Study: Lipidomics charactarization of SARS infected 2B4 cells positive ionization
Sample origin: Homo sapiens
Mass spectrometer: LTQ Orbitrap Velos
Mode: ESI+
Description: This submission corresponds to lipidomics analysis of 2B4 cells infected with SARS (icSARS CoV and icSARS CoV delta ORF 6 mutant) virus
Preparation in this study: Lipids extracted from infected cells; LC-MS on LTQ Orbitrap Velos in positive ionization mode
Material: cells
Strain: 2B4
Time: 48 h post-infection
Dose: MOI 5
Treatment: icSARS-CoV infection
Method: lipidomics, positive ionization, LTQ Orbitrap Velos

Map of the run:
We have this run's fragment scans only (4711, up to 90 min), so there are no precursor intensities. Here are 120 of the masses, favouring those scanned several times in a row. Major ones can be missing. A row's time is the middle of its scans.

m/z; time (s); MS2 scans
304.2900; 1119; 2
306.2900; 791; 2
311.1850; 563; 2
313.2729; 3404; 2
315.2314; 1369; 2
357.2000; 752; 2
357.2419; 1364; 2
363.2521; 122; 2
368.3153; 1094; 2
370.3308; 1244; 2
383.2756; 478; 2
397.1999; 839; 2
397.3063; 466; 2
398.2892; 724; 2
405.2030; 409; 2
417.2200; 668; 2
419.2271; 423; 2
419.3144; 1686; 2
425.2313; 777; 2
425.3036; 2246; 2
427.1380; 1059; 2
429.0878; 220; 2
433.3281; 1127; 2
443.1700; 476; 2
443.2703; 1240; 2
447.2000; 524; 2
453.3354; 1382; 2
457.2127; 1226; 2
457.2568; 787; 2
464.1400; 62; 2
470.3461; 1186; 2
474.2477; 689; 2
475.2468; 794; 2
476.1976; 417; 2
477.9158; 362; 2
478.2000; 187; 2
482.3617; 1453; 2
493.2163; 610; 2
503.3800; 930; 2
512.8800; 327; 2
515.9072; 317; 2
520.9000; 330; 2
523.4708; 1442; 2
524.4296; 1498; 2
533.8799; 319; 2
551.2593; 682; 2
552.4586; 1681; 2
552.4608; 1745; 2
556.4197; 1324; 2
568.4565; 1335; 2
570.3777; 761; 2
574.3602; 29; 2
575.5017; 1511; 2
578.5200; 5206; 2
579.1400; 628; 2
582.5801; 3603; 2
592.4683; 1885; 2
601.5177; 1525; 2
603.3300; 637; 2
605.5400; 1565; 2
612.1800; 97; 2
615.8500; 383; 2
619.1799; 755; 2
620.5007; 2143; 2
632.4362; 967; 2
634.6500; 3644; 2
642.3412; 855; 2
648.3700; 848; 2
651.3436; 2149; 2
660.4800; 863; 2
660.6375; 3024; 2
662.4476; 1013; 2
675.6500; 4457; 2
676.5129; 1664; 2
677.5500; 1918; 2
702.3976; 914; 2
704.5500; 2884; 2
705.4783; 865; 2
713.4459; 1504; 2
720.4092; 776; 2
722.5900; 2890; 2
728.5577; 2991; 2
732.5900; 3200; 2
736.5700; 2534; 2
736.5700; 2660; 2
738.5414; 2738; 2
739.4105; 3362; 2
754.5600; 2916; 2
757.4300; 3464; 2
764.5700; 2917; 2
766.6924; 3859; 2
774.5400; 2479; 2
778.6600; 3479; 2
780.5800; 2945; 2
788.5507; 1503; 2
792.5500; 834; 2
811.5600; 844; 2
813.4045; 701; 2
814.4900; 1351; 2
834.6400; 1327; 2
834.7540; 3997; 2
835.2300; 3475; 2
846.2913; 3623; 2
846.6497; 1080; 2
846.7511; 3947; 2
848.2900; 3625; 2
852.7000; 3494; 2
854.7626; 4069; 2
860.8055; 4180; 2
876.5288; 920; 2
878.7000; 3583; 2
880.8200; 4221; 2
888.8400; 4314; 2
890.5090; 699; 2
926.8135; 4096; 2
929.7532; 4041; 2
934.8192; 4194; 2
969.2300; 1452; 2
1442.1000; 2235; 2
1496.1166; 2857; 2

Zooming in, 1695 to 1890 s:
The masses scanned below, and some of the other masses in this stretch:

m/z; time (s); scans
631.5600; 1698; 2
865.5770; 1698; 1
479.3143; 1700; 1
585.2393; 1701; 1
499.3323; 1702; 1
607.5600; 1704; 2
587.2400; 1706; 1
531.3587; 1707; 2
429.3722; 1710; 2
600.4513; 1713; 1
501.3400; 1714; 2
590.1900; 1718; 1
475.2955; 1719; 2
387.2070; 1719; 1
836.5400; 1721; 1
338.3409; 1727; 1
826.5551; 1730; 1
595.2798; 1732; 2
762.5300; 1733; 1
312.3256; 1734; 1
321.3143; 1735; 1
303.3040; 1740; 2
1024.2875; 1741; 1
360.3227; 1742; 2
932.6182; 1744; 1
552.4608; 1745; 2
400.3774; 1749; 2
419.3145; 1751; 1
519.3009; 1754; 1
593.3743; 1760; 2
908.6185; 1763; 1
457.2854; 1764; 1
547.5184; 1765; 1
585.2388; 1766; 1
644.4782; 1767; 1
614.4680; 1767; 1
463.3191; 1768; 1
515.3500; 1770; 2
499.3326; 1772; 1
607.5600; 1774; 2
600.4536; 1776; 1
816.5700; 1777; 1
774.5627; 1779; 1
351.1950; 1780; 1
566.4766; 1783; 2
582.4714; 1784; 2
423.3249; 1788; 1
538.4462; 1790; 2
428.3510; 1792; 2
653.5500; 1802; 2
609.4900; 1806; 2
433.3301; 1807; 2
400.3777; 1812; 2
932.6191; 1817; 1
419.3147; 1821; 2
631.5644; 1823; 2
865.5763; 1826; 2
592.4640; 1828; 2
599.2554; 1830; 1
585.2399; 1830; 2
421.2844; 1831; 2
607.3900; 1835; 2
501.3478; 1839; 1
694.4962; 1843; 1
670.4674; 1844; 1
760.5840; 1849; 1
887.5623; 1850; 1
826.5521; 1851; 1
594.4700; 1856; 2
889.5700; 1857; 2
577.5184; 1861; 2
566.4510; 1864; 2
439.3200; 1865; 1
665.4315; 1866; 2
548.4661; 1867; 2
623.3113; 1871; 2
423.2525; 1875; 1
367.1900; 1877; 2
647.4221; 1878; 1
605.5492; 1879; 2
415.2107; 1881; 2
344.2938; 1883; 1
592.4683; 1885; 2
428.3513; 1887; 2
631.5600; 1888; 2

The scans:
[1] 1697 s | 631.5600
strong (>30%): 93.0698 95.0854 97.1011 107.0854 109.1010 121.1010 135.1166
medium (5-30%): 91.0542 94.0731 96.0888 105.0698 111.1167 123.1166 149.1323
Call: By mass alone: 121.1010 C9H13+, 109.1010 C8H13+, 97.1011 C7H13+, 95.0854 C7H11+, 93.0698 C7H9+. Ranked ion formulas (unconfirmed): C36H75N2O6+, score 0.16. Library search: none.

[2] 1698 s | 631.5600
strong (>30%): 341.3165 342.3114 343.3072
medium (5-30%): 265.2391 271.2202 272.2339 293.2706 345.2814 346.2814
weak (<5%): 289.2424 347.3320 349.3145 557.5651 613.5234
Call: Ranked ion formulas (unconfirmed): C36H75N2O6+, score 0.09. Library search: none.

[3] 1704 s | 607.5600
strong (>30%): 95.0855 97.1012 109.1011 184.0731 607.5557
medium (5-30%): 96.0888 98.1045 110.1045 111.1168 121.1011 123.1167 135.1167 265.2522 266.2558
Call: By mass alone: 135.1167 C10H15+, 123.1167 C9H15+, 109.1011 C8H13+, 97.1012 C7H13+, 95.0855 C7H11+. No formula scored well. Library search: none.

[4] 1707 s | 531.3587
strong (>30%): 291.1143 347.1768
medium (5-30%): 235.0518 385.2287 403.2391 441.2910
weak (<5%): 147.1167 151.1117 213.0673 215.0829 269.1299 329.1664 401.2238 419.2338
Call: Assigned ions: 347.1768 C20H28O3P+, 291.1143 C16H20O3P+. Likely formula C32H51O4P ([M+H]+, ion C32H52O4P+). Estimated probability 0.74. Likely class: Benzene and substituted derivatives.
Structure candidates for C32H51O4P [M+H]+, most likely first: CC(C)(C)c1ccc(OP(OCCCCO)Oc2ccc(C(C)(C)C)cc2C(C)(C)C)c(C(C)(C)C)c1 (in silico) (15%); something else (85%)

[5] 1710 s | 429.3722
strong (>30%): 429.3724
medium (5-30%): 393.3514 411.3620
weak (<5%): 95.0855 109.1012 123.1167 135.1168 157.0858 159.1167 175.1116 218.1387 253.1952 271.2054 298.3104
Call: Losses from the precursor: H2O to 411.3620, 2 H2O to 393.3514. Fragments: 411.3620 C29H47O+, 393.3514 C29H45+, 175.1116 C12H15O+, 95.0855 C7H11+. Likely formula C29H48O2 ([M+H]+, ion C29H49O2+). Estimated probability 0.78.
Structure candidates for C29H48O2 [M+H]+, most likely first: CCC(CCC(C)C1CCC2C3C(=O)C=C4CC(O)CCC4(C)C3CCC12C)C(C)C (12%); CCC(CCC(C)C1CCC2C3C(C=O)=C4CC(O)CCC4(C)C3CCC12C)C(C)C (8%); Stigmastane-3,6-dione, CCC(CCC(C)C1CCC2C3CC(=O)C4CC(=O)CCC4(C)C3CCC12C)C(C)C (4%); something else (76%)

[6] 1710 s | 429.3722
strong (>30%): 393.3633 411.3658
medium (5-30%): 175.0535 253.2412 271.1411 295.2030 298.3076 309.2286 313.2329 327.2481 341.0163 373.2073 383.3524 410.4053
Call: The ion is C29H49O2+. A better scan would help confirm this.

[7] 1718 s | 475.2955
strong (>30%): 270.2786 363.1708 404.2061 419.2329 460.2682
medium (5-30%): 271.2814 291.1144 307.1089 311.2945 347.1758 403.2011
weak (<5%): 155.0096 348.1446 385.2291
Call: Losses from the precursor: C4H8 to 419.2329. Assigned product ions: 419.2329 C24H36O4P+, 363.1708 C20H28O4P+, 347.1758 C20H28O3P+, 307.1089 C16H20O4P+. Likely formula C28H43O4P ([M+H]+, ion C28H44O4P+).

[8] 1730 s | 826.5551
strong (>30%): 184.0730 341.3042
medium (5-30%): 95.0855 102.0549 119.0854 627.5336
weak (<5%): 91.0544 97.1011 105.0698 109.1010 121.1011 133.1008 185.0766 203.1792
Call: Likely formula C45H80NO10P ([M+H]+, ion C45H81NO10P+). A better scan would help confirm this. Estimated probability 0.85.
Structure candidates for C45H80NO10P [M+H]+, most likely first: CCCCCC=CCC=CCC=CCC=CCCCC(=O)OC(COC(=O)CCCCCCCCCCCCCCCCC)COP(=O)(O)OCCNCC(=O)O (20%); something else (80%)

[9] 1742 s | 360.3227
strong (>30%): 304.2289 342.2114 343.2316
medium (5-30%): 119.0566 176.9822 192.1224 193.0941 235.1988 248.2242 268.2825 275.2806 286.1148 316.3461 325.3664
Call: The ion is C22H43NNaO+. This ion alone may not settle the call.

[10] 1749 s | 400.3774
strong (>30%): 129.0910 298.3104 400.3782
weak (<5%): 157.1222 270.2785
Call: Fragments: 298.3104 C19H40NO+, 129.0910 C7H13O2+. Best ion formula, uncertain: C24H50NO3+. Estimated probability 0.71.

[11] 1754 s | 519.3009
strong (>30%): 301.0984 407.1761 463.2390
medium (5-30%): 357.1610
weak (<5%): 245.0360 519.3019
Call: Losses from the precursor: C4H8 to 463.2390. Ranked ion formulas (unconfirmed): C33H44O3P+, score 0.35. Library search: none.

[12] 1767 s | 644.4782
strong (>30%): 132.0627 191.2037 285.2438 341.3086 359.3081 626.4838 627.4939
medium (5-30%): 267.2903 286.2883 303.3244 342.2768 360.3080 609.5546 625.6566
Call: No formula scored well. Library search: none.

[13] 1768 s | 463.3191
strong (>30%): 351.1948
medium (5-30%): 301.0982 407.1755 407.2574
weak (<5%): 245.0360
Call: Losses from the precursor: C4H8 to 407.2574. Ranked ion formulas (unconfirmed): C31H43O3+, score 0.53. Under C31H43O3+: fragments: 407.2574 C27H35O3+, 351.1948 C23H27O3+. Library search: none.

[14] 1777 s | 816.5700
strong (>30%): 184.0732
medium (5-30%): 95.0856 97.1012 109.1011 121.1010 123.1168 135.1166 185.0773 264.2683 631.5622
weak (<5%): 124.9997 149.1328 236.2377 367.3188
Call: Assigned ions: 184.0732 C5H15NO4P+, 135.1166 C10H15+, 109.1011 C8H13+, 95.0856 C7H11+. Likely formula C44H82NO10P ([M+H]+, ion C44H83NO10P+). Estimated probability 0.78.

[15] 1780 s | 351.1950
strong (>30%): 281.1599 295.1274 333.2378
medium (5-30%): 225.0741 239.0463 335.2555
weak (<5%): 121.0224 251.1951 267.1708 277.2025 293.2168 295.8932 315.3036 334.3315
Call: The ion is C23H27O3+. A better scan would help confirm this. Much of the strong signal is not assigned to this ion.

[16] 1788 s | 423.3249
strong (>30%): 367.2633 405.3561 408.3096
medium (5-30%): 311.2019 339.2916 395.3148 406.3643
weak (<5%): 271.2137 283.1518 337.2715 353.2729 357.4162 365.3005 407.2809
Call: Losses from the precursor: C4H8 to 367.2633. Best ion formula, uncertain: C29H43O2+.

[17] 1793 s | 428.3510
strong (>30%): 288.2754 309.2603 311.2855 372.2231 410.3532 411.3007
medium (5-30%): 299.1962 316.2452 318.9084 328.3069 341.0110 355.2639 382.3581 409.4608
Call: Best ion formula, uncertain: C28H46NO2+. A better scan would help confirm this. Much of the strong signal is not assigned to this ion.

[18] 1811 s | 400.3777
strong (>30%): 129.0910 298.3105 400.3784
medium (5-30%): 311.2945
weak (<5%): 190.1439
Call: Fragments: 311.2945 C20H39O2+, 298.3105 C19H40NO+, 129.0910 C7H13O2+. Best ion formula, uncertain: C24H50NO3+. Estimated probability 0.74.

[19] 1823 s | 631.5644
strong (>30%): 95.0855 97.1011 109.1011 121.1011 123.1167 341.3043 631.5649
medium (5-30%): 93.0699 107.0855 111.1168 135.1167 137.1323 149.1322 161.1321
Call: Peaks explained: 341.3043 C21H41O3+, 109.1011 C8H13+, 97.1011 C7H13+, 95.0855 C7H11+. Likely formula C41H76O5 ([M+H-H2O]+, ion C41H75O4+). Estimated probability 0.91.

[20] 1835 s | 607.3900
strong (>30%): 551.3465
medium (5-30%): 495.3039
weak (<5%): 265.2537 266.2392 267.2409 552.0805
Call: Best ion formula, uncertain: C38H56O4P+. A better scan would help confirm this.

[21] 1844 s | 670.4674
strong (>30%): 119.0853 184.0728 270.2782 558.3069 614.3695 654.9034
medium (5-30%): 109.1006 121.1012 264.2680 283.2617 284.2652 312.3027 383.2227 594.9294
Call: By mass alone: 121.1012 C9H13+, 119.0853 C9H11+, 109.1006 C8H13+. Ranked ion formulas (unconfirmed): C40H64NO7+, score 0.24. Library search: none.

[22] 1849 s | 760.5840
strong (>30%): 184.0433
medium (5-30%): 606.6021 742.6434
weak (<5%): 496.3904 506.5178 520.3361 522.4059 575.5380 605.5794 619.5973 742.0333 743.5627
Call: Tentatively the lipid PC 34:1 (C42H83NO8P, [M]+). Estimated probability 0.55.

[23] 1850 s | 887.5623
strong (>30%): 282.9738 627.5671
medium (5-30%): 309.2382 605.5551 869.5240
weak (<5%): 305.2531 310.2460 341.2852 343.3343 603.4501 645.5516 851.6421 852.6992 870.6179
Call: Best ion formula, uncertain: C47H84O13P+. A better scan would help confirm this.

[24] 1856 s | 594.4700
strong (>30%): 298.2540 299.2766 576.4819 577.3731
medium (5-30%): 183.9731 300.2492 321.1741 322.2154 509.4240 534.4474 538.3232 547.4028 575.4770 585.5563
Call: Best ion formula, uncertain: C35H64NO6+. A better scan would help confirm this.

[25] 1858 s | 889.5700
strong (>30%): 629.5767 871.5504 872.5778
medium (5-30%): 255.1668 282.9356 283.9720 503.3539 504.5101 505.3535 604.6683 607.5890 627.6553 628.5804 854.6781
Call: Tentatively the lipid PI 36:1 (C45H85O13P, [M+Na]+). The selected precursor is its M+2 isotope peak. Estimated probability 0.60.

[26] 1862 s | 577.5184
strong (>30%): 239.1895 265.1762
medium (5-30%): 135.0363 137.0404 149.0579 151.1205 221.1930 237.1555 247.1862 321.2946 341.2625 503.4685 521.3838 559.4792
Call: Best ion formula, uncertain: C37H69O4+. A better scan would help confirm this. Much of the strong signal is not assigned to this ion.

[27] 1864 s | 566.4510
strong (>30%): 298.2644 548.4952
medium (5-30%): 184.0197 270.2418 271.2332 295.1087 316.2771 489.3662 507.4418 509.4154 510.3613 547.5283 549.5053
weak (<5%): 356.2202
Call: The ion is C30H65NO6P+. A better scan would help confirm this.

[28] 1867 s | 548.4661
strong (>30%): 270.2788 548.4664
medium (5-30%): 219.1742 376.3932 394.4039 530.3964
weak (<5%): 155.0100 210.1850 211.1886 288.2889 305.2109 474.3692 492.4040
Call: Best ion formula, uncertain: C34H62NO4+. A better scan would help confirm this. Estimated probability 0.76.

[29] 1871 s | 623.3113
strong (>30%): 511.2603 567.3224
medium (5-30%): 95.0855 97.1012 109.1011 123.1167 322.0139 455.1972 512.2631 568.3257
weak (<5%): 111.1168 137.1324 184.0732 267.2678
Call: By mass alone: 123.1167 C9H15+, 109.1011 C8H13+, 97.1012 C7H13+, 95.0855 C7H11+. No formula scored well. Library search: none.

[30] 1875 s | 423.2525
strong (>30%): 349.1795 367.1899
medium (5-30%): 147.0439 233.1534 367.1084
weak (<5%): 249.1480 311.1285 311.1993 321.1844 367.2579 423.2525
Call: Losses from the precursor: C4H8 to 367.1899. Ranked ion formulas (unconfirmed): C27H35O4+, score 0.73. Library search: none.

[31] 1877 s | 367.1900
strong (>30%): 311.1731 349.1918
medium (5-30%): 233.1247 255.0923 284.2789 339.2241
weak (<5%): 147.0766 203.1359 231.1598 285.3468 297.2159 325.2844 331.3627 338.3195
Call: The ion is C23H27O4+. A better scan would help confirm this. Much of the strong signal is not assigned to this ion.

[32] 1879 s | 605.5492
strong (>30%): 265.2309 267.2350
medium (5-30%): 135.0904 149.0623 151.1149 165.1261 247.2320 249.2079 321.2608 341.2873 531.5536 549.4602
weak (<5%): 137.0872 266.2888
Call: The ion is C39H73O4+. A better scan would help confirm this. Much of the strong signal is not assigned to this ion.

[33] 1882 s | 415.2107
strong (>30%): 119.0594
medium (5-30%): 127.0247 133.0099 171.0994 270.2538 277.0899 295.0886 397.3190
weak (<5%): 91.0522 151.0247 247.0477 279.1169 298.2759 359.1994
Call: Best ion formula, uncertain: C24H31O6+. A better scan would help confirm this. Much of the strong signal is not assigned to this ion.

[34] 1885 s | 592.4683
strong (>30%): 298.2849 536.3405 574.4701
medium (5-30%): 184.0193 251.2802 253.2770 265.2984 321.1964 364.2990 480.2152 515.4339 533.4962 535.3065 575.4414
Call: Losses from the precursor: NH3 to 575.4414. The ion is C32H67NO6P+. A better scan would help confirm this.

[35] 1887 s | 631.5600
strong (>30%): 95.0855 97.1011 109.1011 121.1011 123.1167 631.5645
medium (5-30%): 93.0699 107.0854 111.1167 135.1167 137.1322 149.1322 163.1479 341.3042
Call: By mass alone: 123.1167 C9H15+, 121.1011 C9H13+, 109.1011 C8H13+, 97.1011 C7H13+, 95.0855 C7H11+. Ranked ion formulas (unconfirmed): C36H75N2O6+, score 0.48. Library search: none.

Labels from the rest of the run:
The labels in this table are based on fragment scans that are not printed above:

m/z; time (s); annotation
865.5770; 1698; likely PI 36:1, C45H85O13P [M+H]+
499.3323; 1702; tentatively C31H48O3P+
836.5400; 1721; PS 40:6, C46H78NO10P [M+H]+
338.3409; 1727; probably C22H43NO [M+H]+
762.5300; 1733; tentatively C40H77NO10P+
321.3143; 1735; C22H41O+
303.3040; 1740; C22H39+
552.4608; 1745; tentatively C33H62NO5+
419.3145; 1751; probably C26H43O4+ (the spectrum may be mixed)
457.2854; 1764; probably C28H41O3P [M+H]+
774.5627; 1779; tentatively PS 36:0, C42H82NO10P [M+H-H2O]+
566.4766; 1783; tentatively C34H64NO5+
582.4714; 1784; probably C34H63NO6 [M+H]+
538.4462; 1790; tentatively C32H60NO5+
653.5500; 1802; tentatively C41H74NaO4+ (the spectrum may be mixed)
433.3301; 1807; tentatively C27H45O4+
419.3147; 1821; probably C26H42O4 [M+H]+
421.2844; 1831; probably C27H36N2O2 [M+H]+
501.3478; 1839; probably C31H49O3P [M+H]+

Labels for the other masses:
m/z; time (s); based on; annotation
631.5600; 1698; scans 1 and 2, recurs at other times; unknown (perhaps background, or a peak's tail)
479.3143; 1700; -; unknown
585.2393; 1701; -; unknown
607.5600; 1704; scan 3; unknown
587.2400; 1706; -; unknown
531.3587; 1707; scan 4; probably C32H51O4P [M+H]+
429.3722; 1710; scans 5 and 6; probably C29H48O2 [M+H]+
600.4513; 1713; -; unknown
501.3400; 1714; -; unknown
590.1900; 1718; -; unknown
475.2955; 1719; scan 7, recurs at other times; probably C28H43O4P [M+H]+ (perhaps background, or a peak's tail)
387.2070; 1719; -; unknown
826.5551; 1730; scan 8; probably C45H80NO10P [M+H]+
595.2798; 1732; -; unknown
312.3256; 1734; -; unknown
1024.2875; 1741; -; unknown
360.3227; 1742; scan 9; probably C22H43NNaO+
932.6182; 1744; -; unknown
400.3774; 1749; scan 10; tentatively C24H50NO3+
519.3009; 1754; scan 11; unknown
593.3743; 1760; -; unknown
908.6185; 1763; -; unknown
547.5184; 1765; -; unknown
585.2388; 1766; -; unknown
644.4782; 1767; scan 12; unknown
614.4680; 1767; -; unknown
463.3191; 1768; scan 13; unknown
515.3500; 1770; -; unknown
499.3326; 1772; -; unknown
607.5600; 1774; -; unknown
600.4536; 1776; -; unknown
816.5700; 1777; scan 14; probably C44H82NO10P [M+H]+
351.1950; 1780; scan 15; probably C23H27O3+ (the spectrum may be mixed)
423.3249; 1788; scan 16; tentatively C29H43O2+
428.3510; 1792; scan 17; tentatively C28H46NO2+ (the spectrum may be mixed)
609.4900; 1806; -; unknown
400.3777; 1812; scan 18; tentatively C24H50NO3+
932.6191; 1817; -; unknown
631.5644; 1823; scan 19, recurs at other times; probably C41H76O5 [M+H-H2O]+ (perhaps background, or a peak's tail)
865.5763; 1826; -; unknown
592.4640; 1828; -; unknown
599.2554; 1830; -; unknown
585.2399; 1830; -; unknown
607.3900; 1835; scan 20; tentatively C38H56O4P+
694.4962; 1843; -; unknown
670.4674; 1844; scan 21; unknown
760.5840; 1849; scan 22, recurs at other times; tentatively PC 34:1, C42H83NO8P [M]+ (perhaps background, or a peak's tail)
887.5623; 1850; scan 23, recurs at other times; tentatively C47H84O13P+ (perhaps background, or a peak's tail)
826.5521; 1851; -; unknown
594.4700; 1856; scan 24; tentatively C35H64NO6+
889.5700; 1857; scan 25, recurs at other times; perhaps an isotope peak of C45H85NaO13P+ (perhaps background, or a peak's tail)
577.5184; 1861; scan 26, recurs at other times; tentatively C37H69O4+ (the spectrum may be mixed) (perhaps background, or a peak's tail)
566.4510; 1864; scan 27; probably C30H65NO6P+
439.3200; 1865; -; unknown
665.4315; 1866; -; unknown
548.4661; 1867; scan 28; tentatively C34H62NO4+
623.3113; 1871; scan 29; unknown
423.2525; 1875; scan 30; unknown
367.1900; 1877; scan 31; probably C23H27O4+ (the spectrum may be mixed)
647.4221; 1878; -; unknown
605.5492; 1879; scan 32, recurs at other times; probably C39H73O4+ (the spectrum may be mixed) (perhaps background, or a peak's tail)
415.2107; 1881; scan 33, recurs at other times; tentatively C24H31O6+ (the spectrum may be mixed) (perhaps background, or a peak's tail)
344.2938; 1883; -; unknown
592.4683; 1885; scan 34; probably C32H67NO6P+
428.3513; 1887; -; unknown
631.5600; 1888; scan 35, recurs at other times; unknown (perhaps background, or a peak's tail)